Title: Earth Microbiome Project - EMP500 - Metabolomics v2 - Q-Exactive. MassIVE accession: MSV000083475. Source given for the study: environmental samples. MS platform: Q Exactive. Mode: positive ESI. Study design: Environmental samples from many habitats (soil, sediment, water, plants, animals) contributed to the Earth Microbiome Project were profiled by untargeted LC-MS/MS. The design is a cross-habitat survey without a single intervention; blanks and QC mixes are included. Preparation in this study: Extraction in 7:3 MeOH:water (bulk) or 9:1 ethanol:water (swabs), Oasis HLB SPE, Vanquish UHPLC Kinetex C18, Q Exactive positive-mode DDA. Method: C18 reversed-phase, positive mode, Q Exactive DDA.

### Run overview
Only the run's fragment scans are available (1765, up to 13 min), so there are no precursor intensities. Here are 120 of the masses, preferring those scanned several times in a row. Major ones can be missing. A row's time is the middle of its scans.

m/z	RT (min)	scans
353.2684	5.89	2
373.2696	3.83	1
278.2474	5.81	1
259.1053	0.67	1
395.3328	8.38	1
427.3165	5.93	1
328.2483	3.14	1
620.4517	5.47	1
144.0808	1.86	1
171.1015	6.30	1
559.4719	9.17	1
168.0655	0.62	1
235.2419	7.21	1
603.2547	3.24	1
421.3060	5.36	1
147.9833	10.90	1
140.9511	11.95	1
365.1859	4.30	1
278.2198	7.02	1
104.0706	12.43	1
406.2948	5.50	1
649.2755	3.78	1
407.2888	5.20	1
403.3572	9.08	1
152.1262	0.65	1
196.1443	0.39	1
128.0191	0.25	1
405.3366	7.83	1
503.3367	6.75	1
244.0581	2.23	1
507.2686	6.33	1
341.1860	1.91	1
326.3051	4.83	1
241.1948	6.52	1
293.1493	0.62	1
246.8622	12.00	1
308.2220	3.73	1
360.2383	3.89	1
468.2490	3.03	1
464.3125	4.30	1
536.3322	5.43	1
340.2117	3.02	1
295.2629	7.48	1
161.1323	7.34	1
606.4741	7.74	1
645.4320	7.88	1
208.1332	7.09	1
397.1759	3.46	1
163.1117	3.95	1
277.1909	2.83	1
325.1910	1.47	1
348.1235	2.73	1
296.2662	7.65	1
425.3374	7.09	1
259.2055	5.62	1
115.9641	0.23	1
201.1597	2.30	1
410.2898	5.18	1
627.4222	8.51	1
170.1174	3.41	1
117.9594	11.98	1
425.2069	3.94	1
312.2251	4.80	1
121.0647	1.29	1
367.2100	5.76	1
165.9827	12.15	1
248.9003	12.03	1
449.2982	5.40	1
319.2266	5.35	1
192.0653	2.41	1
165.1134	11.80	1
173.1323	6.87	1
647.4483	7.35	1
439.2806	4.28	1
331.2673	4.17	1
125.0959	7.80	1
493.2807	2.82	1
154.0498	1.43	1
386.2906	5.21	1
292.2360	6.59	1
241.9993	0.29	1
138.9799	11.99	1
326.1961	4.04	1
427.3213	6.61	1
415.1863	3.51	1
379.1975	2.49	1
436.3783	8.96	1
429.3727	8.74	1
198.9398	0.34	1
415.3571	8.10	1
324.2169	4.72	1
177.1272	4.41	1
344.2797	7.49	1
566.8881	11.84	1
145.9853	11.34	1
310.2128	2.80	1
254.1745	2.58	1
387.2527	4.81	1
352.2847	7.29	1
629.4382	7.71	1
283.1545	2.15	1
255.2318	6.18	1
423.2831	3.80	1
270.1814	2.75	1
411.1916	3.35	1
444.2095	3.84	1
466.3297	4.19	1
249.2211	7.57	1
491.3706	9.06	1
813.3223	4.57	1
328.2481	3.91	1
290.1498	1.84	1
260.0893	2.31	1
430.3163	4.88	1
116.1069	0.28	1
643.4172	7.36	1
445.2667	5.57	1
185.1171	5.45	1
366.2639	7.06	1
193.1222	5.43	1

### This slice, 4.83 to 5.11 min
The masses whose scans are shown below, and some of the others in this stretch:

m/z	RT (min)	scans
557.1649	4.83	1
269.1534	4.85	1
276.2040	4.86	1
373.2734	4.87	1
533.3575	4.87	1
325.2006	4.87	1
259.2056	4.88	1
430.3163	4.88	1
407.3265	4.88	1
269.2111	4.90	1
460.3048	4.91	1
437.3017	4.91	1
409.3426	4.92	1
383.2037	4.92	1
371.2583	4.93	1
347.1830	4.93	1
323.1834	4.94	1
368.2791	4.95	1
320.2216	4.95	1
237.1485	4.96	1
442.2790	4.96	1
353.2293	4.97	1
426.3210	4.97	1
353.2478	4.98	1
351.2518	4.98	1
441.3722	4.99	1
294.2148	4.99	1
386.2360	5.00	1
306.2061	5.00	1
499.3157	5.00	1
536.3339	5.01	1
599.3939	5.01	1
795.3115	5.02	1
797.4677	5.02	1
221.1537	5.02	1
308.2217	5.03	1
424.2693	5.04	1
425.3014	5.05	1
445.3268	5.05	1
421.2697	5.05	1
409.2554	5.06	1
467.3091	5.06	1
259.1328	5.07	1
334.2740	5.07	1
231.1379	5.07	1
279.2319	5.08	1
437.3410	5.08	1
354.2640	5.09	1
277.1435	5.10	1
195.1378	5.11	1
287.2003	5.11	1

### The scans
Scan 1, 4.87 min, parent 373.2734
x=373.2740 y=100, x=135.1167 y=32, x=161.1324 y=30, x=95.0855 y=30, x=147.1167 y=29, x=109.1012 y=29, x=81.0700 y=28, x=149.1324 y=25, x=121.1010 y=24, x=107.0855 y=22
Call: The ion is C24H37O3+.
Annotated peaks: 373.2740: C24H37O3+ (precursor); 161.1324: C12H17+; 149.1324: C11H17+; 147.1167: C11H15+; 109.1012: C8H13+; 107.0855: C8H11+; 95.0855: C7H11+; 81.0700: C6H9+

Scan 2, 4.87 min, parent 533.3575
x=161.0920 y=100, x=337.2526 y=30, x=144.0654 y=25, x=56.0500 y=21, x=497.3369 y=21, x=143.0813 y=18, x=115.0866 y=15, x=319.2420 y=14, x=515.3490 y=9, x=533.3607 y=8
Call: Ion formula probably C30H49N2O6+.
Annotated peaks: 533.3607: C30H49N2O6+ (precursor); 515.3490: C30H47N2O5+ (loss of H2O); 497.3369: C30H45N2O4+ (loss of 2 H2O); 337.2526: C24H33O+ (loss of C6H16N2O5); 161.0920: C6H13N2O3+; 144.0654: C6H10NO3+; 143.0813: C6H11N2O2+; 115.0866: C5H11N2O+; 56.0500: C3H6N+

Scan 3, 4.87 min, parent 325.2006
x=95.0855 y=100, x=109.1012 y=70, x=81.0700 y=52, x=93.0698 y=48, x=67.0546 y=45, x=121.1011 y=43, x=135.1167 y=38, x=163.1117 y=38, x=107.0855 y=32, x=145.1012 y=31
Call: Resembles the [M+H-H2O]+ spectrum of FA 18:3;O2 (m/z 293.2111); the precursor differs by +O2. Ion formula C18H29O5+. The scaffold is a hypothesis.
Annotated peaks: 163.1117: C11H15O+ (loss of C7H14O4); 145.1012: C11H13+ (loss of C7H16O5); 109.1012: C8H13+; 107.0855: C8H11+; 95.0855: C7H11+; 93.0698: C7H9+; 81.0700: C6H9+; 67.0546: C5H7+

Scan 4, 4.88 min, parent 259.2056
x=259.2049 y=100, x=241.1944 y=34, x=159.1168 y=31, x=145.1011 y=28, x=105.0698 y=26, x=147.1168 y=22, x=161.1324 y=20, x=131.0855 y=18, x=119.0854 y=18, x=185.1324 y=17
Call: The ion is C18H27O+.
Annotated peaks: 259.2049: C18H27O+ (precursor); 241.1944: C18H25+ (loss of H2O); 185.1324: C14H17+ (loss of C4H10O); 161.1324: C12H17+ (loss of C6H10O); 159.1168: C12H15+ (loss of C6H12O); 147.1168: C11H15+ (loss of C7H12O); 145.1011: C11H13+ (loss of C7H14O); 131.0855: C10H11+ (loss of C8H16O); 119.0854: C9H11+ (loss of C9H16O); 105.0698: C8H9+ (loss of C10H18O)

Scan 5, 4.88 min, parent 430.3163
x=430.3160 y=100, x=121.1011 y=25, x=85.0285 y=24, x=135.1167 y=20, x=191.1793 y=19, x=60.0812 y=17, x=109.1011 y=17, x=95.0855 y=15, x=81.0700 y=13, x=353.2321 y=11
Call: Lipid: CAR 16:1;O2 (C23H43NO6, [M+H]+). The places of the oxygens and of any double bond are not determined.
Annotated peaks: 430.3160: C23H44NO6+ (precursor); 353.2321: C20H33O5+; 191.1793: C14H23+; 109.1011: C8H13+; 95.0855: C7H11+; 85.0285: C4H5O2+; 81.0700: C6H9+; 60.0812: C3H10N+

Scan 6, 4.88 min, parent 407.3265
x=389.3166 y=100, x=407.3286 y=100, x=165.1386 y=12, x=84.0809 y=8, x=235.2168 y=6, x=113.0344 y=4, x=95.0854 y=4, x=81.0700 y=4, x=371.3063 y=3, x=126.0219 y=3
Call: The ion is C24H43N2O3+.
Annotated peaks: 407.3286: C24H43N2O3+ (precursor); 389.3166: C24H41N2O2+ (loss of H2O); 235.2168: C15H27N2+ (loss of C9H16O3); 165.1386: C10H17N2+; 113.0344: C4H5N2O2+; 84.0809: C5H10N+

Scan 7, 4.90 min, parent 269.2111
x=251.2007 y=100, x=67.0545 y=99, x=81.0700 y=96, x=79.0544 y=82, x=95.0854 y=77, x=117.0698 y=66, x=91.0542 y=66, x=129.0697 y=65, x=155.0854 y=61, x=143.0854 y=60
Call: The ion is C16H29O3+.
Annotated peaks: 251.2007: C16H27O2+ (loss of H2O); 143.0854: C11H11+; 129.0697: C10H9+; 117.0698: C9H9+; 95.0854: C7H11+ (loss of C9H18O3); 91.0542: C7H7+; 81.0700: C6H9+ (loss of C10H20O3); 79.0544: C6H7+ (loss of C10H22O3); 67.0545: C5H7+

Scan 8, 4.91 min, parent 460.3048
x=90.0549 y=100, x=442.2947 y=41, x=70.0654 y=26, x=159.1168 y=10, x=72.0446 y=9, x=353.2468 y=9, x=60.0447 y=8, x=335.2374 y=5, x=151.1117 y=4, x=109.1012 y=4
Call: The ion is C27H42NO5+.
Annotated peaks: 442.2947: C27H40NO4+ (loss of H2O); 353.2468: C24H33O2+ (loss of C3H9NO3); 335.2374: C24H31O+; 159.1168: C12H15+; 90.0549: C3H8NO2+; 72.0446: C3H6NO+; 70.0654: C4H8N+; 60.0447: C2H6NO+

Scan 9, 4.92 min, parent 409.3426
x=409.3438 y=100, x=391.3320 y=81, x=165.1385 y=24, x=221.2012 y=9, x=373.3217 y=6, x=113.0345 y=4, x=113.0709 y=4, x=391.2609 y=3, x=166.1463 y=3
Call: The ion is C24H45N2O3+.
Annotated peaks: 409.3438: C24H45N2O3+ (precursor); 391.3320: C24H43N2O2+ (loss of H2O); 373.3217: C24H41N2O+ (loss of 2 H2O); 221.2012: C14H25N2+ (loss of C10H20O3); 165.1385: C10H17N2+; 113.0709: C5H9N2O+; 113.0345: C4H5N2O2+

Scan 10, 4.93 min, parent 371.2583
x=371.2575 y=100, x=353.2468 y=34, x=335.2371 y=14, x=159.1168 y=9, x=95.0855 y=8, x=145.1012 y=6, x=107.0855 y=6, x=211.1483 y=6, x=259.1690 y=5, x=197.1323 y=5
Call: The ion is C24H35O3+.
Annotated peaks: 371.2575: C24H35O3+ (precursor); 353.2468: C24H33O2+ (loss of H2O); 335.2371: C24H31O+ (loss of 2 H2O); 259.1690: C17H23O2+ (loss of C7H12O); 211.1483: C16H19+ (loss of C8H16O3); 197.1323: C15H17+ (loss of C9H18O3); 159.1168: C12H15+; 145.1012: C11H13+; 107.0855: C8H11+; 95.0855: C7H11+

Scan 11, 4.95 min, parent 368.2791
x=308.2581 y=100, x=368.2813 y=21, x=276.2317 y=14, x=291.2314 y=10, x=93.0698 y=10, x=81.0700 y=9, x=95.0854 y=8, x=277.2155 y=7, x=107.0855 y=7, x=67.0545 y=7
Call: The ion is C21H38NO4+.
Annotated peaks: 368.2813: C21H38NO4+ (precursor); 308.2581: C19H34NO2+ (loss of C2H4O2); 291.2314: C19H31O2+ (loss of C2H7NO2); 277.2155: C18H29O2+ (loss of C3H9NO2); 276.2317: C18H30NO+ (loss of C3H8O3); 107.0855: C8H11+; 95.0854: C7H11+; 93.0698: C7H9+; 81.0700: C6H9+; 67.0545: C5H7+

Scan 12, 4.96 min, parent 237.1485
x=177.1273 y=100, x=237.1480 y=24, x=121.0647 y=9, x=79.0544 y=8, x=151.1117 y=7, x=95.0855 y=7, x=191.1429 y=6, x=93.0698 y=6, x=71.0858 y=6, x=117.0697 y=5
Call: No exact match. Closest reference: Dihydrojasmonic Acid, CCCCCC1C(=O)CCC1CC(=O)O ([M+H-H2O]+ 195.1380), shifted by +42.0106 (+C2H2O). Ion formula C14H21O3+. The scaffold is a hypothesis.
Annotated peaks: 237.1480: C14H21O3+ (precursor); 191.1429: C13H19O+ (loss of CH2O2); 177.1273: C12H17O+ (loss of C2H4O2); 151.1117: C10H15O+ (loss of C4H6O2); 121.0647: C8H9O+ (loss of C6H12O2); 117.0697: C9H9+ (loss of C5H12O3); 95.0855: C7H11+ (loss of C7H10O3); 93.0698: C7H9+ (loss of C7H12O3); 79.0544: C6H7+ (loss of C8H14O3); 71.0858: C5H11+ (loss of C9H10O3)

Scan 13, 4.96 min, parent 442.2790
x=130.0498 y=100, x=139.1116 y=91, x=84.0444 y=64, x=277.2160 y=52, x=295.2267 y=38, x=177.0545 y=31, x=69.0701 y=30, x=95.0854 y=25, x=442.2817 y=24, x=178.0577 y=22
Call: By mass alone: 139.1116 C9H15O+, 130.0498 C5H8NO3+, 95.0854 C7H11+, 84.0444 C4H6NO+, 69.0701 C5H9+.

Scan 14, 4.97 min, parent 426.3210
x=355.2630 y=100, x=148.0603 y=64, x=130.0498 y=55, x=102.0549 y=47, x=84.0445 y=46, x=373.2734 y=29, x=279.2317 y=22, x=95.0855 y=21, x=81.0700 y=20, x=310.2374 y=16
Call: Tentatively the lipid FA 19:1 amide of glutamic acid (C24H43NO5, [M+H]+).
Annotated peaks: 373.2734: C24H37O3+ (loss of 2 H2O + NH3); 355.2630: C24H35O2+; 310.2374: C18H32NO3+ (loss of C6H12O2); 279.2317: C18H31O2+ (loss of C6H13NO3); 148.0603: C5H10NO4+; 130.0498: C5H8NO3+; 102.0549: C4H8NO2+; 95.0855: C7H11+; 84.0445: C4H6NO+; 81.0700: C6H9+

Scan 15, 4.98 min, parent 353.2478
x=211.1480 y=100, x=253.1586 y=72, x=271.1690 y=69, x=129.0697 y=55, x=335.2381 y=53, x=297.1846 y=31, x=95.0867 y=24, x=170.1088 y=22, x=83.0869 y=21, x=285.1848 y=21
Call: The ion is C24H33O2+.
Annotated peaks: 297.1846: C20H25O2+ (loss of C4H8); 285.1848: C19H25O2+ (loss of C5H8); 271.1690: C18H23O2+ (loss of C6H10); 253.1586: C18H21O+ (loss of C6H12O); 211.1480: C16H19+ (loss of C8H14O2); 170.1088: C13H14+•; 129.0697: C10H9+

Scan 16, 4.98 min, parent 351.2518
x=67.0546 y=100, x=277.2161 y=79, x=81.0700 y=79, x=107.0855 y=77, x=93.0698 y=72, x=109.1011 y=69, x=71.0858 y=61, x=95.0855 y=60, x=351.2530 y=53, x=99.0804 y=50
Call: Ion formula probably C21H35O4+.
Annotated peaks: 351.2530: C21H35O4+ (precursor); 277.2161: C18H29O2+ (loss of C3H6O2); 109.1011: C8H13+; 107.0855: C8H11+; 99.0804: C6H11O+; 95.0855: C7H11+; 93.0698: C7H9+; 81.0700: C6H9+; 71.0858: C5H11+; 67.0546: C5H7+

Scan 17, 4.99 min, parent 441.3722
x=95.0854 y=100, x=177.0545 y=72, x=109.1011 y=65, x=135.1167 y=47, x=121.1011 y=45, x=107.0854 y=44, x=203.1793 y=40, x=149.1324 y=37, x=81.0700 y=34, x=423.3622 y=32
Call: The ion is C30H49O2+.
Annotated peaks: 423.3622: C30H47O+ (loss of H2O); 203.1793: C15H23+; 149.1324: C11H17+; 109.1011: C8H13+; 107.0854: C8H11+; 95.0854: C7H11+; 81.0700: C6H9+

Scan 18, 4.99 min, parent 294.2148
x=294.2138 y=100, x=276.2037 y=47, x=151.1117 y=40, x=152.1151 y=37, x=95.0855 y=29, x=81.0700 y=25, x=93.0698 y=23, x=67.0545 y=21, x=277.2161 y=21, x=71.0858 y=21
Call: The ion is C18H29O3+. What was isolated is the M+1 isotope of that ion.

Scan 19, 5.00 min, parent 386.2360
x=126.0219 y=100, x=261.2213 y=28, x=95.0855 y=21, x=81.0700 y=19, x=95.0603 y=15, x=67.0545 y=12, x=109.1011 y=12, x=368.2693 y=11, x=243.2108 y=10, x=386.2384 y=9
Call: Tentatively the lipid FA 18:3 amide of taurine (C20H35NO4S, [M+H]+).
Annotated peaks: 386.2384: C20H36NO4S+ (precursor); 261.2213: C18H29O+ (loss of C2H7NO3S); 243.2108: C18H27+; 126.0219: C2H8NO3S+; 109.1011: C8H13+; 95.0855: C7H11+; 81.0700: C6H9+; 67.0545: C5H7+

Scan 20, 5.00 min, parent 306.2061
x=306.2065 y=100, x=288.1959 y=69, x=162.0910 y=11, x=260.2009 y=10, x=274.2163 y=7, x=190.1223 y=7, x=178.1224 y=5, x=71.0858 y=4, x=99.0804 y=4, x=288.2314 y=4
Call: The ion is C18H28NO3+.
Annotated peaks: 306.2065: C18H28NO3+ (precursor); 288.1959: C18H26NO2+ (loss of H2O); 260.2009: C17H26NO+ (loss of CH2O2); 190.1223: C12H16NO+ (loss of C6H12O2); 178.1224: C11H16NO+ (loss of C7H12O2); 162.0910: C10H12NO+ (loss of C8H16O2); 99.0804: C6H11O+; 71.0858: C5H11+
Candidates for C18H29NO4 [M+H-H2O]+, with the chance of each: CCCCCC(O)C=Cc1ocnc1CCCCCCC(=O)O (30%); none of these (70%)

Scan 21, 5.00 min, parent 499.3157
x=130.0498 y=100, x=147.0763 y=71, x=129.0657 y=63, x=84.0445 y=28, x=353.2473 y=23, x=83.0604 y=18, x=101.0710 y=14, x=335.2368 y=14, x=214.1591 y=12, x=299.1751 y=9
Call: Ion formula probably C29H43N2O5+.
Annotated peaks: 353.2473: C24H33O2+ (loss of C5H10N2O3); 335.2368: C24H31O+ (loss of C5H12N2O4); 299.1751: C18H23N2O2+; 214.1591: C15H20N+; 147.0763: C5H11N2O3+; 130.0498: C5H8NO3+; 129.0657: C5H9N2O2+; 101.0710: C4H9N2O+; 84.0445: C4H6NO+; 83.0604: C4H7N2+

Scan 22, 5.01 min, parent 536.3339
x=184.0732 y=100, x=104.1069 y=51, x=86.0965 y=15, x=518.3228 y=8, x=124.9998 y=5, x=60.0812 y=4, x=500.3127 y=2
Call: Tentatively the lipid LPC 18:2;O (C26H50NO8P, [M+H]+).
Annotated peaks: 518.3228: C26H49NO7P+ (loss of H2O); 184.0732: C5H15NO4P+; 124.9998: C2H6O4P+; 104.1069: C5H14NO+; 86.0965: C5H12N+; 60.0812: C3H10N+

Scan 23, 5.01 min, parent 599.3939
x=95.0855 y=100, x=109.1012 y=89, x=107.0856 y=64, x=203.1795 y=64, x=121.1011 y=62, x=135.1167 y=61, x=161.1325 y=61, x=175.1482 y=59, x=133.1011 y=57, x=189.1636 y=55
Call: Tentatively soyasapogenol B 3-O-beta-glucuronide, CC1(C)CC(O)C2(C)CCC3(C)C(=CCC4C5(C)CCC(OC6OC(C(=O)O)C(O)C(O)C6O)C(C)(CO)C5CCC43C)C2C1 or a related isomer (C36H58O9, [M+H-2H2O]+).
Annotated peaks: 203.1795: C15H23+; 189.1636: C14H21+; 175.1482: C13H19+; 161.1325: C12H17+; 109.1012: C8H13+; 107.0856: C8H11+; 95.0855: C7H11+
Candidates for C36H58O9 [M+H-2H2O]+, with the chance of each: soyasapogenol B 3-O-beta-glucuronide, CC1(C)CC(O)C2(C)CCC3(C)C(=CCC4C5(C)CCC(OC6OC(C(=O)O)C(O)C(O)C6O)C(C)(CO)C5CCC43C)C2C1 (24%); none of these (76%)

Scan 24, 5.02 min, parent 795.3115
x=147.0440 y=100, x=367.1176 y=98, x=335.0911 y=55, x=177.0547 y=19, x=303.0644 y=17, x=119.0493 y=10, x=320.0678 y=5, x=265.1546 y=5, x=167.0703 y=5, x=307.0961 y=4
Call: Ion formula probably C44H47N2O12+.
Annotated peaks: 367.1176: C21H19O6+; 335.0911: C20H15O5+; 307.0961: C19H15O4+; 303.0644: C19H11O4+; 265.1546: C14H21N2O3+; 177.0547: C10H9O3+; 167.0703: C9H11O3+; 147.0440: C9H7O2+; 119.0493: C8H7O+

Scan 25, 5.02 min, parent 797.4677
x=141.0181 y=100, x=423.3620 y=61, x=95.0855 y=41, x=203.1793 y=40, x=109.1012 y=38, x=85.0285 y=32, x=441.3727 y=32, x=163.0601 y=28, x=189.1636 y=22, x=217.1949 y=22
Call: Tentatively Soyasaponin III, CC1(C)CC(O)C2(C)CCC3(C)C(=CCC4C5(C)CCC(OC6OC(C(=O)O)C(O)C(O)C6OC6OC(CO)C(O)C(O)C6O)C(C)(CO)C5CCC43C)C2C1 or a related isomer (C42H68O14, [M+H]+).
Annotated peaks: 441.3727: C30H49O2+; 423.3620: C30H47O+; 217.1949: C16H25+; 203.1793: C15H23+; 189.1636: C14H21+; 163.0601: C6H11O5+; 141.0181: C6H5O4+; 109.1012: C8H13+; 95.0855: C7H11+; 85.0285: C4H5O2+
Candidates for C42H68O14 [M+H]+, with the chance of each: Soyasaponin III, CC1(C)CC(O)C2(C)CCC3(C)C(=CCC4C5(C)CCC(OC6OC(C(=O)O)C(O)C(O)C6OC6OC(CO)C(O)C(O)C6O)C(C)(CO)C5CCC43C)C2C1 (29%); none of these (71%)

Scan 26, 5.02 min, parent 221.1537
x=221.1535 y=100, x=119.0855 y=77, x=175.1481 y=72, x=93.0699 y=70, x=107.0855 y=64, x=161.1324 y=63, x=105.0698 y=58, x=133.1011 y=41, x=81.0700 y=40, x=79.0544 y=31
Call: The ion is C14H21O2+.
Annotated peaks: 221.1535: C14H21O2+ (precursor); 175.1481: C13H19+ (loss of CH2O2); 161.1324: C12H17+ (loss of C2H4O2); 119.0855: C9H11+ (loss of C5H10O2); 107.0855: C8H11+ (loss of C6H10O2); 105.0698: C8H9+ (loss of C6H12O2); 93.0699: C7H9+ (loss of C7H12O2); 81.0700: C6H9+ (loss of C8H12O2); 79.0544: C6H7+ (loss of C8H14O2)

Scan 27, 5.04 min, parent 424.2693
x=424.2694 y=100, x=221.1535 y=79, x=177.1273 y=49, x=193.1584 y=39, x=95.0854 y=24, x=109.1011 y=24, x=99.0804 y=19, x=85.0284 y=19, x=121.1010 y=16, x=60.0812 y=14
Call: The ion is C23H38NO6+.
Annotated peaks: 424.2694: C23H38NO6+ (precursor); 221.1535: C14H21O2+; 193.1584: C13H21O+; 177.1273: C12H17O+; 109.1011: C8H13+; 99.0804: C6H11O+; 95.0854: C7H11+; 85.0284: C4H5O2+; 60.0812: C3H10N+

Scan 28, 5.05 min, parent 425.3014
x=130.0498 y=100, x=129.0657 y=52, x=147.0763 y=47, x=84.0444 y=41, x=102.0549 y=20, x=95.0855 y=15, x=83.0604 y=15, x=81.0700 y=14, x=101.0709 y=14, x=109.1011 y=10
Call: Likely formula C23H40N2O5 ([M+H]+, ion C23H41N2O5+). Likely class: Carboxylic acids and derivatives.
Annotated peaks: 147.0763: C5H11N2O3+; 130.0498: C5H8NO3+; 129.0657: C5H9N2O2+; 109.1011: C8H13+; 102.0549: C4H8NO2+; 101.0709: C4H9N2O+; 95.0855: C7H11+; 84.0444: C4H6NO+; 83.0604: C4H7N2+; 81.0700: C6H9+

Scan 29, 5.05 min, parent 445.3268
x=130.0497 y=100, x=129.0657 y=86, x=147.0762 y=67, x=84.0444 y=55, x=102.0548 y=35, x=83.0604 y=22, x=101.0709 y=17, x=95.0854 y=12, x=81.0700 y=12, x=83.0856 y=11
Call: Likely formula C23H44N2O6 ([M+H]+, ion C23H45N2O6+).
Annotated peaks: 147.0762: C5H11N2O3+; 130.0497: C5H8NO3+; 129.0657: C5H9N2O2+; 102.0548: C4H8NO2+; 101.0709: C4H9N2O+; 95.0854: C7H11+; 84.0444: C4H6NO+; 83.0856: C6H11+; 83.0604: C4H7N2+; 81.0700: C6H9+

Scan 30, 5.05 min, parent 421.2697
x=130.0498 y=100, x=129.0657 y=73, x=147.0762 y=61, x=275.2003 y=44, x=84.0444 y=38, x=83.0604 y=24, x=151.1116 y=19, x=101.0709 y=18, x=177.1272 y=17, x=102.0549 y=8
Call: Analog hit: FA 18:3 amide of glutamine | [M+H]+ | delta +13.9793 | +O -H2. Formula C23H36N2O5, [M+H]+. Reads as CH2 oxidized to a carbonyl. The scaffold is a hypothesis.
Annotated peaks: 275.2003: C18H27O2+ (loss of C5H10N2O3); 177.1272: C12H17O+; 151.1116: C10H15O+; 147.0762: C5H11N2O3+; 130.0498: C5H8NO3+; 129.0657: C5H9N2O2+; 102.0549: C4H8NO2+; 101.0709: C4H9N2O+; 84.0444: C4H6NO+; 83.0604: C4H7N2+

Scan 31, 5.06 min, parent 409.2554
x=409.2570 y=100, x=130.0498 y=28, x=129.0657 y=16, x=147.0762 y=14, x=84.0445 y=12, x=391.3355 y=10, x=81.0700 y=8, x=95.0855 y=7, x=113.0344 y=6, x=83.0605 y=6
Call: Ion formula probably C21H38NaO6+. A better scan would help confirm this.

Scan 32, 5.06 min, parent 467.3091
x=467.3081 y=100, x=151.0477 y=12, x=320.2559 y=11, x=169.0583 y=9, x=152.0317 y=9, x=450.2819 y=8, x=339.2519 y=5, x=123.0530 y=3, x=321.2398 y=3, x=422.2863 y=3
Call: Elutes with scan 29, and together they fit one molecule, C23H44N2O6, as [M+H]+ there and [M+Na]+ here. So this ion is probably C23H44N2NaO6+.
Annotated peaks: 467.3081: C23H44N2NaO6+ (precursor); 450.2819: C23H41NNaO6+ (loss of NH3); 422.2863: C22H41NNaO5+ (loss of CH3NO); 339.2519: C20H35O4+ (loss of C3H9N2NaO2); 321.2398: C18H34NaO3+ (loss of C5H10N2O3); 320.2559: C18H35NNaO2+ (loss of C5H9NO4); 169.0583: C5H10N2NaO3+; 152.0317: C5H7NNaO3+; 151.0477: C5H8N2NaO2+; 123.0530: C4H8N2NaO+

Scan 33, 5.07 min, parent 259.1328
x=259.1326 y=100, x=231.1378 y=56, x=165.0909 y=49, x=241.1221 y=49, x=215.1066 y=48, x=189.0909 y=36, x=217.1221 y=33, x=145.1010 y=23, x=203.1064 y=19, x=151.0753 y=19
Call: The ion is C16H19O3+.
Annotated peaks: 259.1326: C16H19O3+ (precursor); 241.1221: C16H17O2+ (loss of H2O); 231.1378: C15H19O2+ (loss of CO); 217.1221: C14H17O2+ (loss of C2H2O); 215.1066: C14H15O2+ (loss of C2H4O); 203.1064: C13H15O2+ (loss of C3H4O); 189.0909: C12H13O2+ (loss of C4H6O); 165.0909: C10H13O2+ (loss of C6H6O); 151.0753: C9H11O2+ (loss of C7H8O); 145.1010: C11H13+ (loss of C5H6O3)

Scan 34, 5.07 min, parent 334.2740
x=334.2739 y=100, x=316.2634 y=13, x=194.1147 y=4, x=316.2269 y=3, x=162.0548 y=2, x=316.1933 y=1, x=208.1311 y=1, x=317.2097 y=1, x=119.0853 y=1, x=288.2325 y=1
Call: The ion is C21H36NO2+.
Annotated peaks: 334.2739: C21H36NO2+ (precursor); 316.2634: C21H34NO+ (loss of H2O); 288.2325: C19H30NO+ (loss of C2H6O); 119.0853: C9H11+
Candidates for C21H35NO2 [M+H]+, with the chance of each: CC1CC2N(C)C(=O)CCC2(C)C2CCC3(C)CC(C)(O)CC3C12 (10%); CC1CC2N(C)C(=O)CCC2(C)C2CCC3(C)C(O)CC(C)C3C12 (8%); CC(O)C1CCC2C3CCC4N(C)C(=O)CCC4(C)C3CCC12C (7%); none of these (75%)

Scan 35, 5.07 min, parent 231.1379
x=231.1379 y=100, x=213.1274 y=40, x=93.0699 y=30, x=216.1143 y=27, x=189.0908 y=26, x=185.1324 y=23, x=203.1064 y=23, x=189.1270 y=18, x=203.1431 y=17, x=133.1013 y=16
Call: The ion is C15H19O2+.
Annotated peaks: 231.1379: C15H19O2+ (precursor); 216.1143: C14H16O2+•; 213.1274: C15H17O+ (loss of H2O); 203.1431: C14H19O+ (loss of CO); 203.1064: C13H15O2+ (loss of C2H4); 189.1270: C13H17O+ (loss of C2H2O); 189.0908: C12H13O2+ (loss of C3H6); 185.1324: C14H17+ (loss of CH2O2); 93.0699: C7H9+ (loss of C8H10O2)

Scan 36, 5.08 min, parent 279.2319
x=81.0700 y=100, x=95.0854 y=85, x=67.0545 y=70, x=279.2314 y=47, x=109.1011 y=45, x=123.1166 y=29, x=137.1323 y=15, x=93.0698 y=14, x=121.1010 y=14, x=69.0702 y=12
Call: The ion is C18H31O2+.
Annotated peaks: 279.2314: C18H31O2+ (precursor); 137.1323: C10H17+ (loss of C8H14O2); 123.1166: C9H15+ (loss of C9H16O2); 109.1011: C8H13+ (loss of C10H18O2); 95.0854: C7H11+ (loss of C11H20O2); 93.0698: C7H9+ (loss of C11H22O2); 81.0700: C6H9+ (loss of C12H22O2); 69.0702: C5H9+; 67.0545: C5H7+

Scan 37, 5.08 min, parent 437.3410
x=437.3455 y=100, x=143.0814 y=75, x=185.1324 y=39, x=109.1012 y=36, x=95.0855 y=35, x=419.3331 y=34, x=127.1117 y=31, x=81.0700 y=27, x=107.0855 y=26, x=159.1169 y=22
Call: By mass alone: 159.1169 C12H15+, 143.0814 C6H11N2O2+, 127.1117 C8H15O+, 109.1012 C8H13+, 107.0855 C8H11+, 95.0855 C7H11+, 81.0700 C6H9+.

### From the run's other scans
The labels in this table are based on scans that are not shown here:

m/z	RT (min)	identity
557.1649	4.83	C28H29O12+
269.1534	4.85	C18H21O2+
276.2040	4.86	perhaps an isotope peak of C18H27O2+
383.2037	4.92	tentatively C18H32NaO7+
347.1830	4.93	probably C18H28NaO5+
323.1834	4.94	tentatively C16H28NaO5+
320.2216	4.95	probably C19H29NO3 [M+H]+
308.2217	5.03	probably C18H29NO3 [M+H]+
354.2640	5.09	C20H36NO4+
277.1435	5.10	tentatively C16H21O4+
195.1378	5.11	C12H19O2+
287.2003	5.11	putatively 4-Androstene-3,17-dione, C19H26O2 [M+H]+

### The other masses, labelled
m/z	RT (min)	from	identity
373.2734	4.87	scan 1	C24H37O3+
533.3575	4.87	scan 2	tentatively C30H49N2O6+
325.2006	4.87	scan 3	C18H29O5+
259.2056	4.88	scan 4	C18H27O+
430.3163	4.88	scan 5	CAR 16:1;O2, C23H43NO6 [M+H]+
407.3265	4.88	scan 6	C24H43N2O3+
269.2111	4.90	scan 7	C16H29O3+
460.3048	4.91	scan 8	C27H42NO5+
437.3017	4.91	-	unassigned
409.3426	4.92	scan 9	C24H45N2O3+
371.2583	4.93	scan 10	C24H35O3+
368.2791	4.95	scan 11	C21H38NO4+
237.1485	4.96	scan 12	C14H21O3+
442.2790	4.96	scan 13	unassigned
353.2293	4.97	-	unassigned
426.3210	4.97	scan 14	tentatively FA 19:1 amide of glutamic acid, C24H43NO5 [M+H]+
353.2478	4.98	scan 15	C24H33O2+
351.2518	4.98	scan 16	tentatively C21H35O4+
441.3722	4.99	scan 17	C30H49O2+
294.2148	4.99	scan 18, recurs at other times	perhaps an isotope peak of C18H29O3+ (perhaps background, or a peak's tail)
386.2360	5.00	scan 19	tentatively FA 18:3 amide of taurine, C20H35NO4S [M+H]+
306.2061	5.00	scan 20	C18H28NO3+
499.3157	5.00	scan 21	tentatively C29H43N2O5+
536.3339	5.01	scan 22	tentatively LPC 18:2;O, C26H50NO8P [M+H]+
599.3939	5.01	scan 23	tentatively soyasapogenol B 3-O-beta-glucuronide or an isomer, C36H58O9 [M+H-2H2O]+
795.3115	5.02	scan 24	tentatively C44H47N2O12+
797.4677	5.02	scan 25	tentatively Soyasaponin III or an isomer, C42H68O14 [M+H]+
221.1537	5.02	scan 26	C14H21O2+
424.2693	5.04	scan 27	C23H38NO6+
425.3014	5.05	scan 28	probably C23H40N2O5 [M+H]+
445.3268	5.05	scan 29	probably C23H44N2O6 [M+H]+
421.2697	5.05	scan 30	probably C23H36N2O5 [M+H]+
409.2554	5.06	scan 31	tentatively C21H38NaO6+
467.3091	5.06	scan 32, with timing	probably [M+Na]+ of the molecule that gives 445.3268 (C23H44N2O6)
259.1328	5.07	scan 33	C16H19O3+
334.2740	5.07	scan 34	C21H36NO2+
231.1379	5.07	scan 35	C15H19O2+
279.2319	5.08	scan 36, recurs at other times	C18H31O2+ (perhaps background, or a peak's tail)
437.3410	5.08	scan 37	unassigned

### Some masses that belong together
- At 5.05 min, 2 masses probably come from one molecule, C23H44N2O6: 445.3268 [M+H]+ and 467.3091 [M+Na]+.